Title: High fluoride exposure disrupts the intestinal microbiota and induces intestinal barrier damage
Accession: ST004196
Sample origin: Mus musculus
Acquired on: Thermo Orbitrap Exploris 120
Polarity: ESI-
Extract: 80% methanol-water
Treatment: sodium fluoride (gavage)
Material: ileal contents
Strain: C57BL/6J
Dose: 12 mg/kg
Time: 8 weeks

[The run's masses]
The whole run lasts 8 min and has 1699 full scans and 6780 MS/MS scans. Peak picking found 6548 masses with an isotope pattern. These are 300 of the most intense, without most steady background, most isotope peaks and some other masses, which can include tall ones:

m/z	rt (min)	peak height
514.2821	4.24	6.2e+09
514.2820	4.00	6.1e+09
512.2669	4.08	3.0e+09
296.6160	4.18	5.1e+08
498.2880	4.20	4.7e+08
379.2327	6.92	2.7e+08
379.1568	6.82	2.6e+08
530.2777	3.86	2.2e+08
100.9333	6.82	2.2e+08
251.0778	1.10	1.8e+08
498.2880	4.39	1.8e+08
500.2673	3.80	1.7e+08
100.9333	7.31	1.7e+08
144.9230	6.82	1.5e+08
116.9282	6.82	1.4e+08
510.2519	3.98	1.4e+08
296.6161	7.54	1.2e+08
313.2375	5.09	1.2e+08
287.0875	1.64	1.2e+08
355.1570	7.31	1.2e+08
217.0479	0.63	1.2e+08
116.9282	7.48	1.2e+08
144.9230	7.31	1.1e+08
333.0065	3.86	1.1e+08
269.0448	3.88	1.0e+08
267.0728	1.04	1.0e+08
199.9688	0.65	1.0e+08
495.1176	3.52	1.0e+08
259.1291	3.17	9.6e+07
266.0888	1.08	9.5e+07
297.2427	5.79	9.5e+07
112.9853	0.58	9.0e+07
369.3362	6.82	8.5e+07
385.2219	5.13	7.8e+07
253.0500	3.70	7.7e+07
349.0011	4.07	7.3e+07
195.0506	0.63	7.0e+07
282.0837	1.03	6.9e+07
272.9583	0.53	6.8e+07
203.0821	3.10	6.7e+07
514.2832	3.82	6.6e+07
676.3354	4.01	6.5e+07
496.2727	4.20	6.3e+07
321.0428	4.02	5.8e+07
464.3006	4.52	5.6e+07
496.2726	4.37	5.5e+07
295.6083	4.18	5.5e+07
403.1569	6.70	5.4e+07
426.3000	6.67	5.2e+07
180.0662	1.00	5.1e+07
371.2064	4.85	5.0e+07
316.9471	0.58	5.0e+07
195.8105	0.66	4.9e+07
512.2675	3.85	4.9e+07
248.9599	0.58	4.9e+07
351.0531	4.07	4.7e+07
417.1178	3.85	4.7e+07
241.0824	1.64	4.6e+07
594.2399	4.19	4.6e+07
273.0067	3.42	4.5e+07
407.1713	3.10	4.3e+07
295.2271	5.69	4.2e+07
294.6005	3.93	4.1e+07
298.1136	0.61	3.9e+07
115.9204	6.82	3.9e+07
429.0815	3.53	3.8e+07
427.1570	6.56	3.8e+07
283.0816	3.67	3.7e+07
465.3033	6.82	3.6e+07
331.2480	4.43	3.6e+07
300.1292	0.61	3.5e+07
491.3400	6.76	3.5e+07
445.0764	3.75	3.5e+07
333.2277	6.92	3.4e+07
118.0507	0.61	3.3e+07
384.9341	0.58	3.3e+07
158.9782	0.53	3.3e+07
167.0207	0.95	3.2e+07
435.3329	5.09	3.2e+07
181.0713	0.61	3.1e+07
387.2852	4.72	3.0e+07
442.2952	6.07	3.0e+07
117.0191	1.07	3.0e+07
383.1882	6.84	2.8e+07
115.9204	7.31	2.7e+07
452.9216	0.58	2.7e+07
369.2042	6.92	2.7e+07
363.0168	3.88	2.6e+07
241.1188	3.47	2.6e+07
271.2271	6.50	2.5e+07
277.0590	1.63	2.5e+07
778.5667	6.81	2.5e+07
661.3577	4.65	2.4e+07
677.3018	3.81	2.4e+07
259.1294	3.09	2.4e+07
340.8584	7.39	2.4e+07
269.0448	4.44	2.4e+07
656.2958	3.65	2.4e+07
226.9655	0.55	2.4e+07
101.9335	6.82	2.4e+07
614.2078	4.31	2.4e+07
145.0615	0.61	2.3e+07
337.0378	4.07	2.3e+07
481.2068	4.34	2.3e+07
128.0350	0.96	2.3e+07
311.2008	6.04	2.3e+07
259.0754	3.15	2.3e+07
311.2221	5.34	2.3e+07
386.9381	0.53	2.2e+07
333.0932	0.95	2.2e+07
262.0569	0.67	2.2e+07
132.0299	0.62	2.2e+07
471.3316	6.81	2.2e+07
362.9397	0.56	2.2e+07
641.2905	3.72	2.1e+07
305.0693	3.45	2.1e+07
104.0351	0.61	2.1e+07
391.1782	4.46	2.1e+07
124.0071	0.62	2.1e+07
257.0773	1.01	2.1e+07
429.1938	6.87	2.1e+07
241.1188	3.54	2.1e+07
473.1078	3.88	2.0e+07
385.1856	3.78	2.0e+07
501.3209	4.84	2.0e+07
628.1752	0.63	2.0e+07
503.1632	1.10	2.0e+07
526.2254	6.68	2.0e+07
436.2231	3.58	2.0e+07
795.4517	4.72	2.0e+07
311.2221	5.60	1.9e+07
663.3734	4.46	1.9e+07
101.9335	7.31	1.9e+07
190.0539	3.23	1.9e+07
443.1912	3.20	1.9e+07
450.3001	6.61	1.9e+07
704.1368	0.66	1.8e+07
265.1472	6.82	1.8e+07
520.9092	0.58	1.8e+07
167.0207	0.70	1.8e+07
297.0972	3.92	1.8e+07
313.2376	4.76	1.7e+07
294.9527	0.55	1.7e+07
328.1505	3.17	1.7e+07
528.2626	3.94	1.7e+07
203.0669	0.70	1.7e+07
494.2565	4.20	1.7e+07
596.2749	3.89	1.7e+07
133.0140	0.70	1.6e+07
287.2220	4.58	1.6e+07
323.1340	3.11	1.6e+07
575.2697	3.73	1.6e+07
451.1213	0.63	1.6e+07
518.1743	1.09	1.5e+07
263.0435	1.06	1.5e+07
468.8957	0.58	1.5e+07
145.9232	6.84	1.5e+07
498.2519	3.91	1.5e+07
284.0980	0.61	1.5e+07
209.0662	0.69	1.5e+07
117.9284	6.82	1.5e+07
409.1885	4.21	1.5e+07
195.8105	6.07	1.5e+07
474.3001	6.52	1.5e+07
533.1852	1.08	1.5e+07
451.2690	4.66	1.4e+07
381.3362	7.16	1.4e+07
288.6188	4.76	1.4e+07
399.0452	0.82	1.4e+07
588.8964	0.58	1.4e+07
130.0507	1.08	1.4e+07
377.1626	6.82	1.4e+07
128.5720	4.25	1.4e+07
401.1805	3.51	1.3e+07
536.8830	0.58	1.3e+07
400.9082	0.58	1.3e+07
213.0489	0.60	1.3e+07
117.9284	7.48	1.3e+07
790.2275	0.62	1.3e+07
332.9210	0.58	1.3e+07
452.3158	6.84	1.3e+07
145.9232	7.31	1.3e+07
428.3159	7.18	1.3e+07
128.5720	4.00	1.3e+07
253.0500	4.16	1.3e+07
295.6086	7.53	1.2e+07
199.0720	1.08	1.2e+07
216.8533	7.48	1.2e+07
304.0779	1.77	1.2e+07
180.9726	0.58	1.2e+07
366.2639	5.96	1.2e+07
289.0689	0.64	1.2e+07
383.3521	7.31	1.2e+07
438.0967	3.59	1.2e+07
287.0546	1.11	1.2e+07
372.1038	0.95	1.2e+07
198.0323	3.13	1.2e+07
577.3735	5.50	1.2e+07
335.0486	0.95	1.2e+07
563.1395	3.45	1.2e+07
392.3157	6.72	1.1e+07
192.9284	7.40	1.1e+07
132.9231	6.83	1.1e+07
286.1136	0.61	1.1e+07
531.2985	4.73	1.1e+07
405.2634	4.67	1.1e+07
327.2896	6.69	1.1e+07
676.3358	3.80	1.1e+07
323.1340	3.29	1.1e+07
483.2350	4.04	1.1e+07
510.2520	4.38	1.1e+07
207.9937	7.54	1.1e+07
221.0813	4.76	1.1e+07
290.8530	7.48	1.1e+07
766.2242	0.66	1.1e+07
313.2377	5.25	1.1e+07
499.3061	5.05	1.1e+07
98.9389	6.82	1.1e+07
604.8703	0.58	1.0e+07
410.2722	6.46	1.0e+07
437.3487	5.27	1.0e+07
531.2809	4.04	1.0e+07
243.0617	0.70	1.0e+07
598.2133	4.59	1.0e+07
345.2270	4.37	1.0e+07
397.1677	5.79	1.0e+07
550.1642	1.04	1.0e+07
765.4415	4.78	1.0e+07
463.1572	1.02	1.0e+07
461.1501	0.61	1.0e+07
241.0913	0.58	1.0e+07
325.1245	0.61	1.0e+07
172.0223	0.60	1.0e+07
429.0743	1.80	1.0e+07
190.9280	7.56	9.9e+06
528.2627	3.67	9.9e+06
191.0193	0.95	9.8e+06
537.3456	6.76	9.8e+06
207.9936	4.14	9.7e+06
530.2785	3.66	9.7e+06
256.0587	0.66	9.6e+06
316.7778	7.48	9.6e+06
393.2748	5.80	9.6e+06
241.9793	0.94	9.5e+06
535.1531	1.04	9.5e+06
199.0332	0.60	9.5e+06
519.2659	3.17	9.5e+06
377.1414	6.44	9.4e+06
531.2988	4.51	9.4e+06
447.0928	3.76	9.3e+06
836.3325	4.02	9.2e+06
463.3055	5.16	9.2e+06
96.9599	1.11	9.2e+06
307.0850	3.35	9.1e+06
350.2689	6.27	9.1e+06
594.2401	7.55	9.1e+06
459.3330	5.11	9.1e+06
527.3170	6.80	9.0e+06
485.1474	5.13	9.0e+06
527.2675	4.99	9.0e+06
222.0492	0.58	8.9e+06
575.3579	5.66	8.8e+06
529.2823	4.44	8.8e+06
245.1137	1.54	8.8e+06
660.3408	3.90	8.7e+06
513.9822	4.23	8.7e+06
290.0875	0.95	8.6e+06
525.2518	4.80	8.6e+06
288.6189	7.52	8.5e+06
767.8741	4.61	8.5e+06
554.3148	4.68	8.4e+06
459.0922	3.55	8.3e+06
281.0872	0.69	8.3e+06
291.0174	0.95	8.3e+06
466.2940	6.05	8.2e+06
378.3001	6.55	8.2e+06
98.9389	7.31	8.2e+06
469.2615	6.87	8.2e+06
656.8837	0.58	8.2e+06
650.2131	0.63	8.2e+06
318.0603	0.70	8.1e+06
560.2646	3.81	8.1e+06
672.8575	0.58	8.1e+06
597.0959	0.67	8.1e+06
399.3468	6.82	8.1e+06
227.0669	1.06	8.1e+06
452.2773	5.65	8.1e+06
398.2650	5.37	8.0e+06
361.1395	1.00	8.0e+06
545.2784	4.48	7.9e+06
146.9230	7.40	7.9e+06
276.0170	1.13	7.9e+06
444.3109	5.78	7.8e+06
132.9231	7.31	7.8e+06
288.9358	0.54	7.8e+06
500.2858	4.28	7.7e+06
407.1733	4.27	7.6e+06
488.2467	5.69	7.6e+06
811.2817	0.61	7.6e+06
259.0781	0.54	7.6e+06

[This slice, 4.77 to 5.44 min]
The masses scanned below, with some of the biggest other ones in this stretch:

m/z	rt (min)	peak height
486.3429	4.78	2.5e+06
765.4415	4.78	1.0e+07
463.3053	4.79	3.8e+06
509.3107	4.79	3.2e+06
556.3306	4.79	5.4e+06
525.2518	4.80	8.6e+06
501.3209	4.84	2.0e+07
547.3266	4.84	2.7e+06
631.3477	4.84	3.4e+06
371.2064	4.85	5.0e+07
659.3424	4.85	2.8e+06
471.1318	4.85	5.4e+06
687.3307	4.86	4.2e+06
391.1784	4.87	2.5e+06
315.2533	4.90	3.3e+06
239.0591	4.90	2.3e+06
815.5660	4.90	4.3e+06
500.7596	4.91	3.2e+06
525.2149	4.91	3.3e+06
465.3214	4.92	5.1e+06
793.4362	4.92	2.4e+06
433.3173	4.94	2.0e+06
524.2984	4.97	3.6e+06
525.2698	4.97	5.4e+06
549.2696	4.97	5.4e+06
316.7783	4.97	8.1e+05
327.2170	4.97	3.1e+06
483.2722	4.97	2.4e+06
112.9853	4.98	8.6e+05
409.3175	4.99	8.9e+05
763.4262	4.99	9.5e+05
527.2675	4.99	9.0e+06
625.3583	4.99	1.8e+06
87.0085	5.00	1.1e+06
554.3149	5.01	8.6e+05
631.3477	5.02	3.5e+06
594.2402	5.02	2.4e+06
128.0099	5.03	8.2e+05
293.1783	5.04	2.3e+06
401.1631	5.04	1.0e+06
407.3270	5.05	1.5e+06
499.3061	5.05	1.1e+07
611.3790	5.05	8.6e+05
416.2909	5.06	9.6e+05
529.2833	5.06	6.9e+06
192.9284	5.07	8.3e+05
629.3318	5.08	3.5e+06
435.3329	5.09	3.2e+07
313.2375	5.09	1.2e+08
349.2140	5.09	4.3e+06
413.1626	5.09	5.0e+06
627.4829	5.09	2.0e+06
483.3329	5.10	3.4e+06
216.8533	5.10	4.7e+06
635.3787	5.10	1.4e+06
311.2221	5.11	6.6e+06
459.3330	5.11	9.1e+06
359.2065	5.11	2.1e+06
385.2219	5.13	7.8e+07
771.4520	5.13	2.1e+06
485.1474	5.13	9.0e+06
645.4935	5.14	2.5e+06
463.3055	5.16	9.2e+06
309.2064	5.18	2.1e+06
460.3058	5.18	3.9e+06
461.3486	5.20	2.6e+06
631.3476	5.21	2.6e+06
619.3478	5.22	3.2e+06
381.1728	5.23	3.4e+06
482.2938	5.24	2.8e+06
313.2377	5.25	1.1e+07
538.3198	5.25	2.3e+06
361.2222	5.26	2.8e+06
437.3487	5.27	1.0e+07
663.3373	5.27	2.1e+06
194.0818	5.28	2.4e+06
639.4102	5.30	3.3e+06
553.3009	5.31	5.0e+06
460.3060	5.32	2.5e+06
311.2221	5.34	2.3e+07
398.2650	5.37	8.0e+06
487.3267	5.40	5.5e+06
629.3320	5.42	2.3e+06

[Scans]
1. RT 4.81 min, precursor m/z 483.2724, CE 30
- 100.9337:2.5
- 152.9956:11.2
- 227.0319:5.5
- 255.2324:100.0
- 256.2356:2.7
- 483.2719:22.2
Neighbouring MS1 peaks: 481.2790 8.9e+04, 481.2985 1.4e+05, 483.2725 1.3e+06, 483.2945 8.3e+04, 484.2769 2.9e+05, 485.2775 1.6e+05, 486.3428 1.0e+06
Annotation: lysophosphatidylglycerol; LPG 16:0; C22H45O9P; [M-H]-.
Annotated peaks:
483.2719 = precursor
255.2324 = C16H31O2-
227.0319 = C6H12O7P-
152.9956 = C3H6O5P-

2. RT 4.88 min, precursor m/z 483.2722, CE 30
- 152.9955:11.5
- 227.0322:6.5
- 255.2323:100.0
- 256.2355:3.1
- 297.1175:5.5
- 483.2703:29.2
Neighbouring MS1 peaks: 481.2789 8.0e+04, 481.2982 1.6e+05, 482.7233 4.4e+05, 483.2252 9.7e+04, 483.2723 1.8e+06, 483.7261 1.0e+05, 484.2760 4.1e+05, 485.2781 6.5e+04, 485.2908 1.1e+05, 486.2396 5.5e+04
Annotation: [M-H]- of LPG 16:0, C22H45O9P (rule-based lipid annotation).
Annotated peaks:
483.2703 = precursor
255.2323 = C16H31O2-
227.0322 = C6H12O7P-
152.9955 = C3H6O5P-

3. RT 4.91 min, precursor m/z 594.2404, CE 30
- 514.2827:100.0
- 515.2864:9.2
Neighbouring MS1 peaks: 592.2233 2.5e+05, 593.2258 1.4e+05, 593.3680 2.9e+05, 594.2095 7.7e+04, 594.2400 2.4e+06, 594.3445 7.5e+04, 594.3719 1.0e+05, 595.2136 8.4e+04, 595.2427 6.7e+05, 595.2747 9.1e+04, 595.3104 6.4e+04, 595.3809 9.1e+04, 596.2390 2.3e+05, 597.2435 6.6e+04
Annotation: Likely formula C26H45NO10S2 ([M-H]-, ion C26H44NO10S2-). (p = 0.89). Likely class: Steroids and steroid derivatives.
Ranked candidates for C26H45NO10S2 [M-H]-:
CC(CCC(=O)NCCS(=O)(=O)O)C1CCC2C3C(OS(=O)(=O)O)CC4CC(O)CCC4(C)C3CC(O)C12C: 0.12
CC(CCC(=O)NCCS(=O)(=O)O)C1CCC2C3C(OS(=O)(=O)O)C(O)C4CC(O)CCC4(C)C3CCC12C: 0.10
3-Sulfocholyltaurine, CC(CCC(=O)NCCS(=O)(=O)O)C1CCC2C3C(O)CC4CC(OS(=O)(=O)O)CCC4(C)C3CC(O)C12C: 0.10
something else: 0.68
Annotated peaks:
514.2827 = C26H44NO7S-

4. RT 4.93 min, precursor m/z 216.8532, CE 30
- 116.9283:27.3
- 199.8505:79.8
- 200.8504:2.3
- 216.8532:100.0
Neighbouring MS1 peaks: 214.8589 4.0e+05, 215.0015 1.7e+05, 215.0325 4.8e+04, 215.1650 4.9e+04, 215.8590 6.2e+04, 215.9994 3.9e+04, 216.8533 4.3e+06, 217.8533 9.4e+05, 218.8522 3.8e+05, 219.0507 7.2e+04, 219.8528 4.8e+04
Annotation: Likely inorganic or metal-containing ion. (p = 0.80)

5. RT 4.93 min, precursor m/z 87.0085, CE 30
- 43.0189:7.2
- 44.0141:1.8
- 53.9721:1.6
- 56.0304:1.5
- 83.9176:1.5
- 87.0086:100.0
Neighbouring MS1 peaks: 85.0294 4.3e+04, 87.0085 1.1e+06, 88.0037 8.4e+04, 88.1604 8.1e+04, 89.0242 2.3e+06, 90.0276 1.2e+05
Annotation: The ion is C3H3O3-. (p = 1.00).
Annotated peaks:
87.0086 = precursor
43.0189 = C2H3O-

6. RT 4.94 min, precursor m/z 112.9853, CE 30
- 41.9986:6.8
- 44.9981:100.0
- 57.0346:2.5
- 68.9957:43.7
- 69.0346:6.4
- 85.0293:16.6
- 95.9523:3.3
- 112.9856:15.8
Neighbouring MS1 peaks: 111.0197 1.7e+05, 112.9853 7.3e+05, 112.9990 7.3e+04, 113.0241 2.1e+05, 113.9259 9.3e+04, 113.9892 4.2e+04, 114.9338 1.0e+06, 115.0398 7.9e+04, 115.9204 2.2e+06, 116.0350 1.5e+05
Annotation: The ion is C2F3O2-. Some main peaks are unassigned, so the spectrum may be mixed.

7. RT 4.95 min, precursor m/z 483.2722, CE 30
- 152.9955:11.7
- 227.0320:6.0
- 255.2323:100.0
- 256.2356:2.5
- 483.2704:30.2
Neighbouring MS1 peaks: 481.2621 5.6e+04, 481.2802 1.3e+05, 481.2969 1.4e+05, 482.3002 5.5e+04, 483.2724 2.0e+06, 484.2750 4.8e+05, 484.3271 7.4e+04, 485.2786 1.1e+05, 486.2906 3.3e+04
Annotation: Lipid: LPG 16:0 (C22H45O9P, [M-H]-). Branching and the place of the chain on the backbone are not determined.
Annotated peaks:
483.2704 = precursor
255.2323 = C16H31O2-
227.0320 = C6H12O7P-
152.9955 = C3H6O5P-

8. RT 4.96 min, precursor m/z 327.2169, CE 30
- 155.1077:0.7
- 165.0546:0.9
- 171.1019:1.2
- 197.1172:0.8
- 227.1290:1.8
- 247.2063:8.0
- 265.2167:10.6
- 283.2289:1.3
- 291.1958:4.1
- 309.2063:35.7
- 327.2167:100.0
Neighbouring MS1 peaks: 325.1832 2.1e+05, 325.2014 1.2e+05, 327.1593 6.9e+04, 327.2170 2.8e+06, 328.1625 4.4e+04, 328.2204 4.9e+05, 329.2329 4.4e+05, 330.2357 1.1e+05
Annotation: Likely formula C18H32O5 ([M-H]-, ion C18H31O5-). (p = 0.99).
Annotated peaks:
327.2167 = precursor
309.2063 = C18H29O4-
291.1958 = C18H27O3-
265.2167 = C17H29O2-
247.2063 = C17H27O-
227.1290 = C12H19O4-

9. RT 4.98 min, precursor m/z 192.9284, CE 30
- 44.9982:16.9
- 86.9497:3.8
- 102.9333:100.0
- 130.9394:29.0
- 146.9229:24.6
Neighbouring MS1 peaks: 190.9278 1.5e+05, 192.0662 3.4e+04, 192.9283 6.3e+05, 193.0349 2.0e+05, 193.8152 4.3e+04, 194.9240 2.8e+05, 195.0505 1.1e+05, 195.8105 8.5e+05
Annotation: Likely inorganic or metal-containing ion. (p = 0.80)

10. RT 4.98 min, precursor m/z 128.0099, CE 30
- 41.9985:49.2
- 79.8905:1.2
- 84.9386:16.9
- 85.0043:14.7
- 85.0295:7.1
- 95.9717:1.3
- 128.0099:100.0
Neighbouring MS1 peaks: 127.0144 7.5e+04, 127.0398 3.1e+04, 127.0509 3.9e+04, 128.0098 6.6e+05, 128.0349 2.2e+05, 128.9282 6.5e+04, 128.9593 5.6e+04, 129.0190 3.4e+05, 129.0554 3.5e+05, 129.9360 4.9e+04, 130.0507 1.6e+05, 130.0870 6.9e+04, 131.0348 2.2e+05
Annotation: The ion is C3H2N3O3-. (p = 1.00).
Annotated peaks:
128.0099 = precursor
85.0043 = C2HN2O2-
41.9985 = CNO-

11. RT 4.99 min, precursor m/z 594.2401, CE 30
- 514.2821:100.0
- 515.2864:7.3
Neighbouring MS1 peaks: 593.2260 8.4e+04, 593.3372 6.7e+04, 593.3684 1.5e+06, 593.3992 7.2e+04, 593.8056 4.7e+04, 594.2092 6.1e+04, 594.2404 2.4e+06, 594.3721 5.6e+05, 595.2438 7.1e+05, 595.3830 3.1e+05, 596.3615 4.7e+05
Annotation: Likely formula C26H45NO10S2 ([M-H]-, ion C26H44NO10S2-). (p = 0.89). Likely class: Steroids and steroid derivatives.
Ranked candidates for C26H45NO10S2 [M-H]-:
CC(CCC(=O)NCCS(=O)(=O)O)C1CCC2C3C(OS(=O)(=O)O)CC4CC(O)CCC4(C)C3CC(O)C12C: 0.12
CC(CCC(=O)NCCS(=O)(=O)O)C1CCC2C3C(OS(=O)(=O)O)C(O)C4CC(O)CCC4(C)C3CCC12C: 0.10
3-Sulfocholyltaurine, CC(CCC(=O)NCCS(=O)(=O)O)C1CCC2C3C(O)CC4CC(OS(=O)(=O)O)CCC4(C)C3CC(O)C12C: 0.10
something else: 0.68
Annotated peaks:
514.2821 = C26H44NO7S-

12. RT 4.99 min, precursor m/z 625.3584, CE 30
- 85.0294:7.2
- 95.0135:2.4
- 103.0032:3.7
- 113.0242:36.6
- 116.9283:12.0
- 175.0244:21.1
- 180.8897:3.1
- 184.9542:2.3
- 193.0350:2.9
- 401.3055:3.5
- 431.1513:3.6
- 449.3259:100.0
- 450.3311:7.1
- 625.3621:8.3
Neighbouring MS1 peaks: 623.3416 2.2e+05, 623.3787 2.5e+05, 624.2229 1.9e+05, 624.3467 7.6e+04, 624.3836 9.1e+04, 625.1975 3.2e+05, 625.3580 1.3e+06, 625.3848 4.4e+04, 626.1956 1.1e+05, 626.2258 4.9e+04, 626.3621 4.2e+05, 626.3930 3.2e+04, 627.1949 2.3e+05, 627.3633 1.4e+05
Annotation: The ion is C33H53O11-. (p = 0.98). Likely class: Steroids and steroid derivatives.
Annotated peaks:
625.3621 = precursor
449.3259 = C27H45O5-
175.0244 = C6H7O6-
113.0242 = C5H5O3-
85.0294 = C4H5O2-

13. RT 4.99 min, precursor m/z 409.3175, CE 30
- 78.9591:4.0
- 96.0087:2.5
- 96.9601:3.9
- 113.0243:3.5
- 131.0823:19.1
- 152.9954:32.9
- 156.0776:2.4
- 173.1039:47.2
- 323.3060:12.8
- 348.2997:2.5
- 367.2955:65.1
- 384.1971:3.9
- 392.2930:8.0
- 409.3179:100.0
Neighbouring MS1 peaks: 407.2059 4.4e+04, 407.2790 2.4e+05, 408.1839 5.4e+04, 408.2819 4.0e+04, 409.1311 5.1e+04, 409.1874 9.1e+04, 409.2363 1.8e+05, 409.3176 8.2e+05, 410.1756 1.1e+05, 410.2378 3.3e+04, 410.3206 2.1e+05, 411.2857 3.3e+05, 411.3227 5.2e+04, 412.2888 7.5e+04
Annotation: Likely formula C22H42N4O3 ([M-H]-, ion C22H41N4O3-). (p = 0.91). Likely class: Carboxylic acids and derivatives.
Annotated peaks:
409.3179 = precursor
367.2955 = C21H39N2O3-
323.3060 = C20H39N2O-
173.1039 = C6H13N4O2-
131.0823 = C5H11N2O2-
113.0243 = C5H5O3-

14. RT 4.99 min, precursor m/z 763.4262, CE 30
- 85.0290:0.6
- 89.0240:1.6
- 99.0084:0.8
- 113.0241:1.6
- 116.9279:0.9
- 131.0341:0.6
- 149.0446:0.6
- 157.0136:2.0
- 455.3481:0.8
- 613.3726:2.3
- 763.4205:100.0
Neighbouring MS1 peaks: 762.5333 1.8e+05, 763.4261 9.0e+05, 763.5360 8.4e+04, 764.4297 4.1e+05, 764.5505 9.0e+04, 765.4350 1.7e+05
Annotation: Fragments with one fitting formula: 157.0136 C6H5O5-, 113.0241 C5H5O3-, 99.0084 C4H3O3-, 89.0240 C3H5O3-, 85.0290 C4H5O2-. No confident formula. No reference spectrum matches.

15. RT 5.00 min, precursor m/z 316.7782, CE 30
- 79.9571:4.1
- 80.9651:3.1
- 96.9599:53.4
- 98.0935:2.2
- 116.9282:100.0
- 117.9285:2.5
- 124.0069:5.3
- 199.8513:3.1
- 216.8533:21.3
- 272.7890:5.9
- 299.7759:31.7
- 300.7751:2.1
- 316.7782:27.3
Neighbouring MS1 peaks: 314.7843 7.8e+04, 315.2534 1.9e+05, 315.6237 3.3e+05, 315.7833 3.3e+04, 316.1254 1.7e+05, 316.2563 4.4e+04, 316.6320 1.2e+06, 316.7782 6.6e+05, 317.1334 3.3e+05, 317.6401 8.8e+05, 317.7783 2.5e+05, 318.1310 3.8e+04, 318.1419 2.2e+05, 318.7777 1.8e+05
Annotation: Likely inorganic or metal-containing ion. (p = 0.80) The spectrum may be mixed.

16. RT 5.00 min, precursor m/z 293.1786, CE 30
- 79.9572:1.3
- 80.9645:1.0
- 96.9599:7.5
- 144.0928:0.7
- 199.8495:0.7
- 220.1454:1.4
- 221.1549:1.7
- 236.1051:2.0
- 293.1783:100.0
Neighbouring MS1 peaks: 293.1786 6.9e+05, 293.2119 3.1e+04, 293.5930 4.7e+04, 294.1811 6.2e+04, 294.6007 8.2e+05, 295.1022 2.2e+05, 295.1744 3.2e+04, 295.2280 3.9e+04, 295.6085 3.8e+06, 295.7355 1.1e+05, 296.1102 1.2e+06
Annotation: [M-H]- of C14H30O4S; a weak lead is Myristyl sulfate, CCCCCCCCCCCCCCOS(=O)(=O)O or something close to it. (p = 0.50). Likely class: Organic sulfuric acids and derivatives.
Annotated peaks:
293.1783 = precursor
221.1549 = C14H21O2-
96.9599 = HO4S-
80.9645 = HO3S-

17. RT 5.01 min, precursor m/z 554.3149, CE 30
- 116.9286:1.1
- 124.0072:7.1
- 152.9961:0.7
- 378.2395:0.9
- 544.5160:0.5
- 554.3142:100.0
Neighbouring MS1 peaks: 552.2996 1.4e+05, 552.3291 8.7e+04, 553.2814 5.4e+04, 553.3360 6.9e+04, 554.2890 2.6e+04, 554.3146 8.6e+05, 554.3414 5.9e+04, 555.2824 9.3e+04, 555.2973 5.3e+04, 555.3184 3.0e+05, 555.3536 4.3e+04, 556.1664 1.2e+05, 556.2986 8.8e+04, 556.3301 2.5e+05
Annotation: Likely formula C29H49NO7S ([M-H]-, ion C29H48NO7S-). This scan alone may not settle the call. (p = 0.77).
Annotated peaks:
554.3142 = precursor
378.2395 = C22H34O5-•
124.0072 = C2H6NO3S-

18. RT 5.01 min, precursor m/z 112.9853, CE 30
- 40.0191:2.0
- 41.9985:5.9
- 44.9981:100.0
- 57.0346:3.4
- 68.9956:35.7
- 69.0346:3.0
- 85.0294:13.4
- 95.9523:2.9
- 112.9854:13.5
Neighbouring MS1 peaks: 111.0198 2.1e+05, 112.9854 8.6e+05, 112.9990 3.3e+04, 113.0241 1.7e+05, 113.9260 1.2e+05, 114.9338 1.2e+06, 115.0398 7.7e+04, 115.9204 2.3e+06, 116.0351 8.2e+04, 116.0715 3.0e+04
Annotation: The ion is C2F3O2-. Some main peaks are unassigned, so the spectrum may be mixed.

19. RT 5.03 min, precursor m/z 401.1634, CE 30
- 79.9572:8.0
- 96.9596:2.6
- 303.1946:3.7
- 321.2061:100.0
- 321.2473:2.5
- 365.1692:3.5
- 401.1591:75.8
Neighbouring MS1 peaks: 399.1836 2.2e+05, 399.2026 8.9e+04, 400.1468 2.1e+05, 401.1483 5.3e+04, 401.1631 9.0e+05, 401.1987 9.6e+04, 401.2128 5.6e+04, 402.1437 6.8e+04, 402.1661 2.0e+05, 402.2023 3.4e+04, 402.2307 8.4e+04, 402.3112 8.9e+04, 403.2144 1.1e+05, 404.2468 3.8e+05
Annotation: Neutral losses: SO3 to 321.2061. Candidate ion formulas, none certain: C19H29O7S- 0.12. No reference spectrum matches.

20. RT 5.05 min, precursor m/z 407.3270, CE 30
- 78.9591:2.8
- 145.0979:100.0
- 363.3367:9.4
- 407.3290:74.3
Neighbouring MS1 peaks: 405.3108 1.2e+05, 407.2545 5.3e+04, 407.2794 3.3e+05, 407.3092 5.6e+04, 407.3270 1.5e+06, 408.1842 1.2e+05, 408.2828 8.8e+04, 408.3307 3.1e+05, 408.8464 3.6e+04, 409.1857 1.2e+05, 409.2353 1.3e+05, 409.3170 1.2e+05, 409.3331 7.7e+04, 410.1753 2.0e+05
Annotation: Likely formula C24H44N2O3 ([M-H]-, ion C24H43N2O3-). (p = 0.99). Likely class: Carboxylic acids and derivatives.
Annotated peaks:
407.3290 = precursor
363.3367 = C23H43N2O-
145.0979 = C6H13N2O2-

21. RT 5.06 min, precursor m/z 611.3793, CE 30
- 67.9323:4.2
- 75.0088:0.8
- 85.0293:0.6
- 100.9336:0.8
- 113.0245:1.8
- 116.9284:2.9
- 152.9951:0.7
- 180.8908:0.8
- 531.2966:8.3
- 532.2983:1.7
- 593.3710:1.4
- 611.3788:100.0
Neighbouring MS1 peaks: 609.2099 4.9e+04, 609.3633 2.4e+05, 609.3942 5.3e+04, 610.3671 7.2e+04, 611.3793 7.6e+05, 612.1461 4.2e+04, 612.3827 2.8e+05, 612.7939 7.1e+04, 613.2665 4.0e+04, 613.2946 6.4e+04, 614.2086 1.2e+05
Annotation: Fragments with one fitting formula: 113.0245 C5H5O3-, 85.0293 C4H5O2-, 75.0088 C2H3O3-. No confident formula. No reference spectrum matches.

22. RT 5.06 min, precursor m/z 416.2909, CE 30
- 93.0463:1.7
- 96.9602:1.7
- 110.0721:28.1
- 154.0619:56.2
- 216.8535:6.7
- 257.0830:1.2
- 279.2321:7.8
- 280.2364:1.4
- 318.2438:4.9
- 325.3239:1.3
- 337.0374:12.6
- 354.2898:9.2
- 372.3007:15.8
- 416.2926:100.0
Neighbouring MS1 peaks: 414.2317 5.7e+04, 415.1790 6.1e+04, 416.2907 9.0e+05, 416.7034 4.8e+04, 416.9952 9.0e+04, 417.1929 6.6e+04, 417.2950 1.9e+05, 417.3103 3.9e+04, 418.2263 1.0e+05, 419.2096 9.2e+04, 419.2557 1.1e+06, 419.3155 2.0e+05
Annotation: Likely formula C24H39N3O3 ([M-H]-, ion C24H38N3O3-). (p = 0.98). Likely class: Carboxylic acids and derivatives.
Ranked candidates for C24H39N3O3 [M-H]-:
His-C18:2, CCCCCC=CCC=CCCCCCCCC(=O)NC(Cc1ncc[nH]1)C(=O)O: 0.17
something else: 0.83
Annotated peaks:
416.2926 = precursor
372.3007 = C23H38N3O-
354.2898 = C23H36N3-
318.2438 = C20H32NO2-
279.2321 = C18H31O2-
154.0619 = C6H8N3O2-
110.0721 = C5H8N3-

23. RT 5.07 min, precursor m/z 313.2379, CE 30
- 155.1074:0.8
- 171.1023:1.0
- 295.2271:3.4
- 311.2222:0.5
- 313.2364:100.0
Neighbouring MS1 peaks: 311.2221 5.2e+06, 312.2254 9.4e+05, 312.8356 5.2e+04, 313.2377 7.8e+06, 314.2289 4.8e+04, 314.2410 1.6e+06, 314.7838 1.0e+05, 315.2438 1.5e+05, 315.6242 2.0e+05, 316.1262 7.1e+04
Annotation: Likely formula C18H34O4 ([M-H]-, ion C18H33O4-). (p = 0.95).
Ranked candidates for C18H34O4 [M-H]-:
18-hydroxy-(9,10)-epoxy-octadecanoate, O=C(O)CCCCCCCC1OC1CCCCCCCCO: 0.14
8-[3-(2-hydroxyoctyl)oxiran-2-yl]octanoic acid, CCCCCCC(O)CC1OC1CCCCCCCC(=O)O: 0.10
something else: 0.76
Annotated peaks:
313.2364 = precursor
295.2271 = C18H31O3-
171.1023 = C9H15O3-
155.1074 = C9H15O2-

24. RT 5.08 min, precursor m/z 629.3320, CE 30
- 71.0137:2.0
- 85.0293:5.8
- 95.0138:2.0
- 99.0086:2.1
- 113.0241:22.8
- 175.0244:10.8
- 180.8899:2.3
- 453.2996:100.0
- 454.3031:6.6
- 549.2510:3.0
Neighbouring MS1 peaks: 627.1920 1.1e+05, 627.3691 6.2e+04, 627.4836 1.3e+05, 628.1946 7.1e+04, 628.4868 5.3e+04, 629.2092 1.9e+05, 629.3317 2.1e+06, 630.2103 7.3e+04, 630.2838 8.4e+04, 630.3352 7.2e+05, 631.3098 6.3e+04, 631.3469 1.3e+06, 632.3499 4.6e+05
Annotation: Tentative composition C35H49O10-. (p = 0.66).
Annotated peaks:
453.2996 = C29H41O4-
175.0244 = C6H7O6-
113.0241 = C5H5O3-
85.0293 = C4H5O2-

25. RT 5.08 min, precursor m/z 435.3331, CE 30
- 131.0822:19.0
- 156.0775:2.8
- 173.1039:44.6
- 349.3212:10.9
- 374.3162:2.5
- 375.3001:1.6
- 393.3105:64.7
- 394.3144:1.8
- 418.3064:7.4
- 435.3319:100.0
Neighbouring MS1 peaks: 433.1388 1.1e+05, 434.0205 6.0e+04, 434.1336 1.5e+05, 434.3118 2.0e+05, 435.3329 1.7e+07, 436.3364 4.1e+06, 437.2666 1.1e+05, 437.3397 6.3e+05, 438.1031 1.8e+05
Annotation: The ion is C24H43N4O3-. (p = 1.00). Likely class: Carboxylic acids and derivatives.
Annotated peaks:
435.3319 = precursor
418.3064 = C24H40N3O3-
393.3105 = C23H41N2O3-
349.3212 = C22H41N2O-
173.1039 = C6H13N4O2-
156.0775 = C6H10N3O2-
131.0822 = C5H11N2O2-

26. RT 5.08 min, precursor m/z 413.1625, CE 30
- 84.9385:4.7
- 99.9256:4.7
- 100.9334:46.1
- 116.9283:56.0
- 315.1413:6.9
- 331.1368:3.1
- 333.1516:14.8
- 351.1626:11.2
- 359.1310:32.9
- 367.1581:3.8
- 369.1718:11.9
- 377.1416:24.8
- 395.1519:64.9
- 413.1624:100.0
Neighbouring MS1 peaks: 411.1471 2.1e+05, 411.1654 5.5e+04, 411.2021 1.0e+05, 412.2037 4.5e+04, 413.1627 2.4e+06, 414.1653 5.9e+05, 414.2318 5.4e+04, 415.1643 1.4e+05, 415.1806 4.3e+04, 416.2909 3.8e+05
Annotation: Neutral losses: H2O to 395.1519, 2 H2O to 377.1416, CO2 to 369.1718, 3 H2O to 359.1310. No confident formula. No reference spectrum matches.

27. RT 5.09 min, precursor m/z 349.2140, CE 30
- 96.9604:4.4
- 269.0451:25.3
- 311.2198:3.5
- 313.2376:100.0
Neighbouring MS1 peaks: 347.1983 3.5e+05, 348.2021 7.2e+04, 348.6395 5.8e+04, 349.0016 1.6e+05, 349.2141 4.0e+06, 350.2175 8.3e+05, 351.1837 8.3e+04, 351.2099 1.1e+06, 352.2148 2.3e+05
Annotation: Comes out with scan 23, and the two masses fit one molecule, C18H34O4, as [M-H]- there and [M+Cl]- here. So this ion is probably C18H34ClO4-.
Ranked candidates for C18H34O4 [M+Cl]-:
9-hydroxy-9-(5-pentyloxolan-2-yl)nonanoic acid, CCCCCC1CCC(C(O)CCCCCCCC(=O)O)O1: 0.10
something else: 0.90
Annotated peaks:
313.2376 = C18H33O4-

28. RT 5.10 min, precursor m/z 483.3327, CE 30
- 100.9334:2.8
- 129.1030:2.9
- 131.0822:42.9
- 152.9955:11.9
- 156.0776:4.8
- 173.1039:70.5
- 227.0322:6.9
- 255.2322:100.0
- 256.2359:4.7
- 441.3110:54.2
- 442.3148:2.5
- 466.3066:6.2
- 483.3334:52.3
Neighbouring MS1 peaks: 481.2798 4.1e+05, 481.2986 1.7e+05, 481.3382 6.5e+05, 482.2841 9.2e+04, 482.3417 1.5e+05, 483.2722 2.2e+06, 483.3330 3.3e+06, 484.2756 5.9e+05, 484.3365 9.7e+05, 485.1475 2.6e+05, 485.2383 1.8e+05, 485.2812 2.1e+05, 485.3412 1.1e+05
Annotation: Likely formula C28H44N4O3 ([M-H]-, ion C28H43N4O3-). (p = 0.96). Likely class: Carboxylic acids and derivatives.
Annotated peaks:
483.3334 = precursor
466.3066 = C28H40N3O3-
441.3110 = C27H41N2O3-
255.2322 = C16H31O2-
173.1039 = C6H13N4O2-
156.0776 = C6H10N3O2-
131.0822 = C5H11N2O2-

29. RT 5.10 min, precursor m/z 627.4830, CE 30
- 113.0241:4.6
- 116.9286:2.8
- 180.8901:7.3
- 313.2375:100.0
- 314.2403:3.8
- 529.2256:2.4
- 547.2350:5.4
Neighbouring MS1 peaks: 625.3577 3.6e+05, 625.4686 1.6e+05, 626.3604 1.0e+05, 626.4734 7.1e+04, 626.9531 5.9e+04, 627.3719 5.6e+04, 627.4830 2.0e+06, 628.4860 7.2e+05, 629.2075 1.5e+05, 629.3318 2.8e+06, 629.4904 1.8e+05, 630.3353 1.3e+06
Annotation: Comes out with scan 23, and together they fit one molecule, C18H34O4, as [M-H]- there and [2M-H]- here. That would make the ion C36H67O8-.
Annotated peaks:
313.2375 = C18H33O4-
113.0241 = C5H5O3-

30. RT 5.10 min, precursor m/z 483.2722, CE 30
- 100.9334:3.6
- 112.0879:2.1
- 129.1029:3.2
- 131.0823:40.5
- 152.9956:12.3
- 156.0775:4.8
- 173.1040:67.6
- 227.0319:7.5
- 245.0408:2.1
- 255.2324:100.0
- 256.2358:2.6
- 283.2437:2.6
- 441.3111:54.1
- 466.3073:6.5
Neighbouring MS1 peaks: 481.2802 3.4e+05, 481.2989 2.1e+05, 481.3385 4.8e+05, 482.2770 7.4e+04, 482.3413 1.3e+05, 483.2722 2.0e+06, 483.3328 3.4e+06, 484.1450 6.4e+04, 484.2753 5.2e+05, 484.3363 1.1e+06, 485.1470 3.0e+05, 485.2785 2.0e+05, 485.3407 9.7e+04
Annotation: The ion is C27H40NaO6-. Another ion of the same compound would help confirm this. The spectrum may be mixed.

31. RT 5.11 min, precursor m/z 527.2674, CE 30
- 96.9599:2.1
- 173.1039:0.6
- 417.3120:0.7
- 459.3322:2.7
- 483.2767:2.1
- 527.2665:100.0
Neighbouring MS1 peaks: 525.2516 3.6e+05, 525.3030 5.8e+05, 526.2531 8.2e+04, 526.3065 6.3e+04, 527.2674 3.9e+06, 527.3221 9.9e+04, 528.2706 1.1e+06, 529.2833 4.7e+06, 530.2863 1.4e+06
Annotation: Neutral losses: CO2 to 483.2767. Fragments with one fitting formula: 173.1039 C6H13N4O2-. No confident formula. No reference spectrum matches.

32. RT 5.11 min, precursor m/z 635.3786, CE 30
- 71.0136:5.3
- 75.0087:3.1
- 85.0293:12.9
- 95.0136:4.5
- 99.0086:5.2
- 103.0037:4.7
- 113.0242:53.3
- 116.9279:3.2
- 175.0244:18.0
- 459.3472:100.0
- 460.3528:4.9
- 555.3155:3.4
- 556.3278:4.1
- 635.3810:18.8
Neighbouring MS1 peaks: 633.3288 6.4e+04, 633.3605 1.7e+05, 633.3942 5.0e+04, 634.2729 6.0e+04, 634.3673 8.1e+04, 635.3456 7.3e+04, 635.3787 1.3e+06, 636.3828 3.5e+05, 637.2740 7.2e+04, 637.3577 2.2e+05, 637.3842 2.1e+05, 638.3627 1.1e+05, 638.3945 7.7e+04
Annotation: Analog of Olean-12-en-28-oic acid, 3-(beta-D-glucopyranuronosyloxy)-23-hydroxy-, (3beta,5xi,9xi,18xi)- (CC1(C)CCC2(C(=O)O)CCC3(C)C(=CCC4C5(C)CCC(OC6OC(C(=O)O)C(O)C(O)C6O)C(C)(CO)C5CCC43C)C2C1); mass difference -12.0000, -C. Formula C35H56O10, [M-H]-. The scaffold is a hypothesis.
Annotated peaks:
635.3810 = precursor
459.3472 = C29H47O4-
175.0244 = C6H7O6-
113.0242 = C5H5O3-
99.0086 = C4H3O3-
85.0293 = C4H5O2-
75.0087 = C2H3O3-
71.0136 = C3H3O2-

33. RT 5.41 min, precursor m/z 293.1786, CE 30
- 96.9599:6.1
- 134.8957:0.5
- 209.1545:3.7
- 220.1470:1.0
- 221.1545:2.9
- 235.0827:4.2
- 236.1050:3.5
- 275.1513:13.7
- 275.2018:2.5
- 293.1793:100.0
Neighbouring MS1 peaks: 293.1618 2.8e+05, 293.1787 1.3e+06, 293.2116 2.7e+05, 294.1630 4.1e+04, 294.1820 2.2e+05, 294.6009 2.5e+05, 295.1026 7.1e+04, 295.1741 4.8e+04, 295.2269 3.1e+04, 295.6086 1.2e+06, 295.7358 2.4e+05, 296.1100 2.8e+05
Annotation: Likely formula C14H30O4S ([M-H]-, ion C14H29O4S-).

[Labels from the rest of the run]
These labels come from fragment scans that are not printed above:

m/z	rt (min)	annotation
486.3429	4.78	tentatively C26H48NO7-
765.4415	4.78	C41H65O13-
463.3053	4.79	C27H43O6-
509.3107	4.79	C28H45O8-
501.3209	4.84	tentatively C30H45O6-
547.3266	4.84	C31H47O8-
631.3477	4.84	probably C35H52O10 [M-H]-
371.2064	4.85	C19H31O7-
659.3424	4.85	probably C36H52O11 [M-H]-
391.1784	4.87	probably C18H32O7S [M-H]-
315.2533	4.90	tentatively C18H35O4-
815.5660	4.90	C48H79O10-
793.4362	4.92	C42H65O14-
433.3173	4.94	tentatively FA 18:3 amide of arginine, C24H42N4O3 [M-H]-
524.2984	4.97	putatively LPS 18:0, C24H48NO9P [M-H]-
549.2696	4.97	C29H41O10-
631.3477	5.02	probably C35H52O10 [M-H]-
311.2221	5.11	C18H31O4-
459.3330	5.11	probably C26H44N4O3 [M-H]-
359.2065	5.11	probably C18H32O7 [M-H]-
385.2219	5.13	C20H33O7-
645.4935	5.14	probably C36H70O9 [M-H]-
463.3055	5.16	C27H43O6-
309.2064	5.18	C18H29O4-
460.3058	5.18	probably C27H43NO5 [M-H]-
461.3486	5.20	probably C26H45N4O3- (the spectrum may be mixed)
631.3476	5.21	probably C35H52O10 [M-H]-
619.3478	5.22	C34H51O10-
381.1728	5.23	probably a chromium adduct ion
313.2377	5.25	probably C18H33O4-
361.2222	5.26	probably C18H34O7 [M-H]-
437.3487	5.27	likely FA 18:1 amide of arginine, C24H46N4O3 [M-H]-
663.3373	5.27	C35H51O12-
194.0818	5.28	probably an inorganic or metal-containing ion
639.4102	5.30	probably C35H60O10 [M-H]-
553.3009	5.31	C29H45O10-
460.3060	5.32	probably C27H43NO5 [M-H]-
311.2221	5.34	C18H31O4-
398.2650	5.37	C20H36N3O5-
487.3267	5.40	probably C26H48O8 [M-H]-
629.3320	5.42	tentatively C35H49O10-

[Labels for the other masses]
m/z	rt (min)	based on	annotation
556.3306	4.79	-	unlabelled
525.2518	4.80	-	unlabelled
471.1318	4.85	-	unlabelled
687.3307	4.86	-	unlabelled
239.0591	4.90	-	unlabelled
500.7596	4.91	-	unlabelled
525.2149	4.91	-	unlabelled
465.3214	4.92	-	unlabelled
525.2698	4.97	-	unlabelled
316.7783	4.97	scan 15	probably an inorganic or metal-containing ion
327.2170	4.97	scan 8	probably C18H32O5 [M-H]-
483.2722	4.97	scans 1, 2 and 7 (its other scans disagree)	LPG 16:0, C22H45O9P [M-H]-
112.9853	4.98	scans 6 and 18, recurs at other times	probably C2F3O2- (the spectrum may be mixed) (perhaps background, or a peak's tail)
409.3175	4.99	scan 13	probably C22H42N4O3 [M-H]-
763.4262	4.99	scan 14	unlabelled
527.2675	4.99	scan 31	unlabelled
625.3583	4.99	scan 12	C33H53O11-
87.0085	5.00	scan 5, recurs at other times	C3H3O3- (perhaps background, or a peak's tail)
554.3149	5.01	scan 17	probably C29H49NO7S [M-H]-
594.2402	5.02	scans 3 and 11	probably C26H45NO10S2 [M-H]-
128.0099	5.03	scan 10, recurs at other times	C3H2N3O3- (perhaps background, or a peak's tail)
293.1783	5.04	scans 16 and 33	tentatively Myristyl sulfate or an isomer, C14H30O4S [M-H]-, usually a lab contaminant
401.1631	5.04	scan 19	unlabelled
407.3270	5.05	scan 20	probably C24H44N2O3 [M-H]-
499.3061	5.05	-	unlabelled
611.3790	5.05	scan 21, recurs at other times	unlabelled (perhaps background, or a peak's tail)
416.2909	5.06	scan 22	probably C24H39N3O3 [M-H]-
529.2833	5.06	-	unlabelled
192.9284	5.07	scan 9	probably an inorganic or metal-containing ion
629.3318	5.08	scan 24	tentatively C35H49O10-
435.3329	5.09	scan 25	C24H43N4O3-
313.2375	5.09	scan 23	probably C18H34O4 [M-H]-
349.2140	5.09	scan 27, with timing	probably [M+Cl]- of the molecule that gives 313.2375 (C18H34O4)
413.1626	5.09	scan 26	unlabelled
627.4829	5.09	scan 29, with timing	probably [2M-H]- of the molecule that gives 313.2375 (C18H34O4)
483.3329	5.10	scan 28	probably C28H44N4O3 [M-H]-
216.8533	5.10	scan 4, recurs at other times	probably an inorganic or metal-containing ion (perhaps background, or a peak's tail)
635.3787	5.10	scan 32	probably C35H56O10 [M-H]-
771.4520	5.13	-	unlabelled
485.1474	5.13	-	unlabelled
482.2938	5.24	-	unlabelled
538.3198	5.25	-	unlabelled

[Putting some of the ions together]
- At 5.09 min, 3 masses probably come from one molecule, C18H34O4: 313.2375 [M-H]-, 349.2140 [M+Cl]- and 627.4829 [2M-H]-.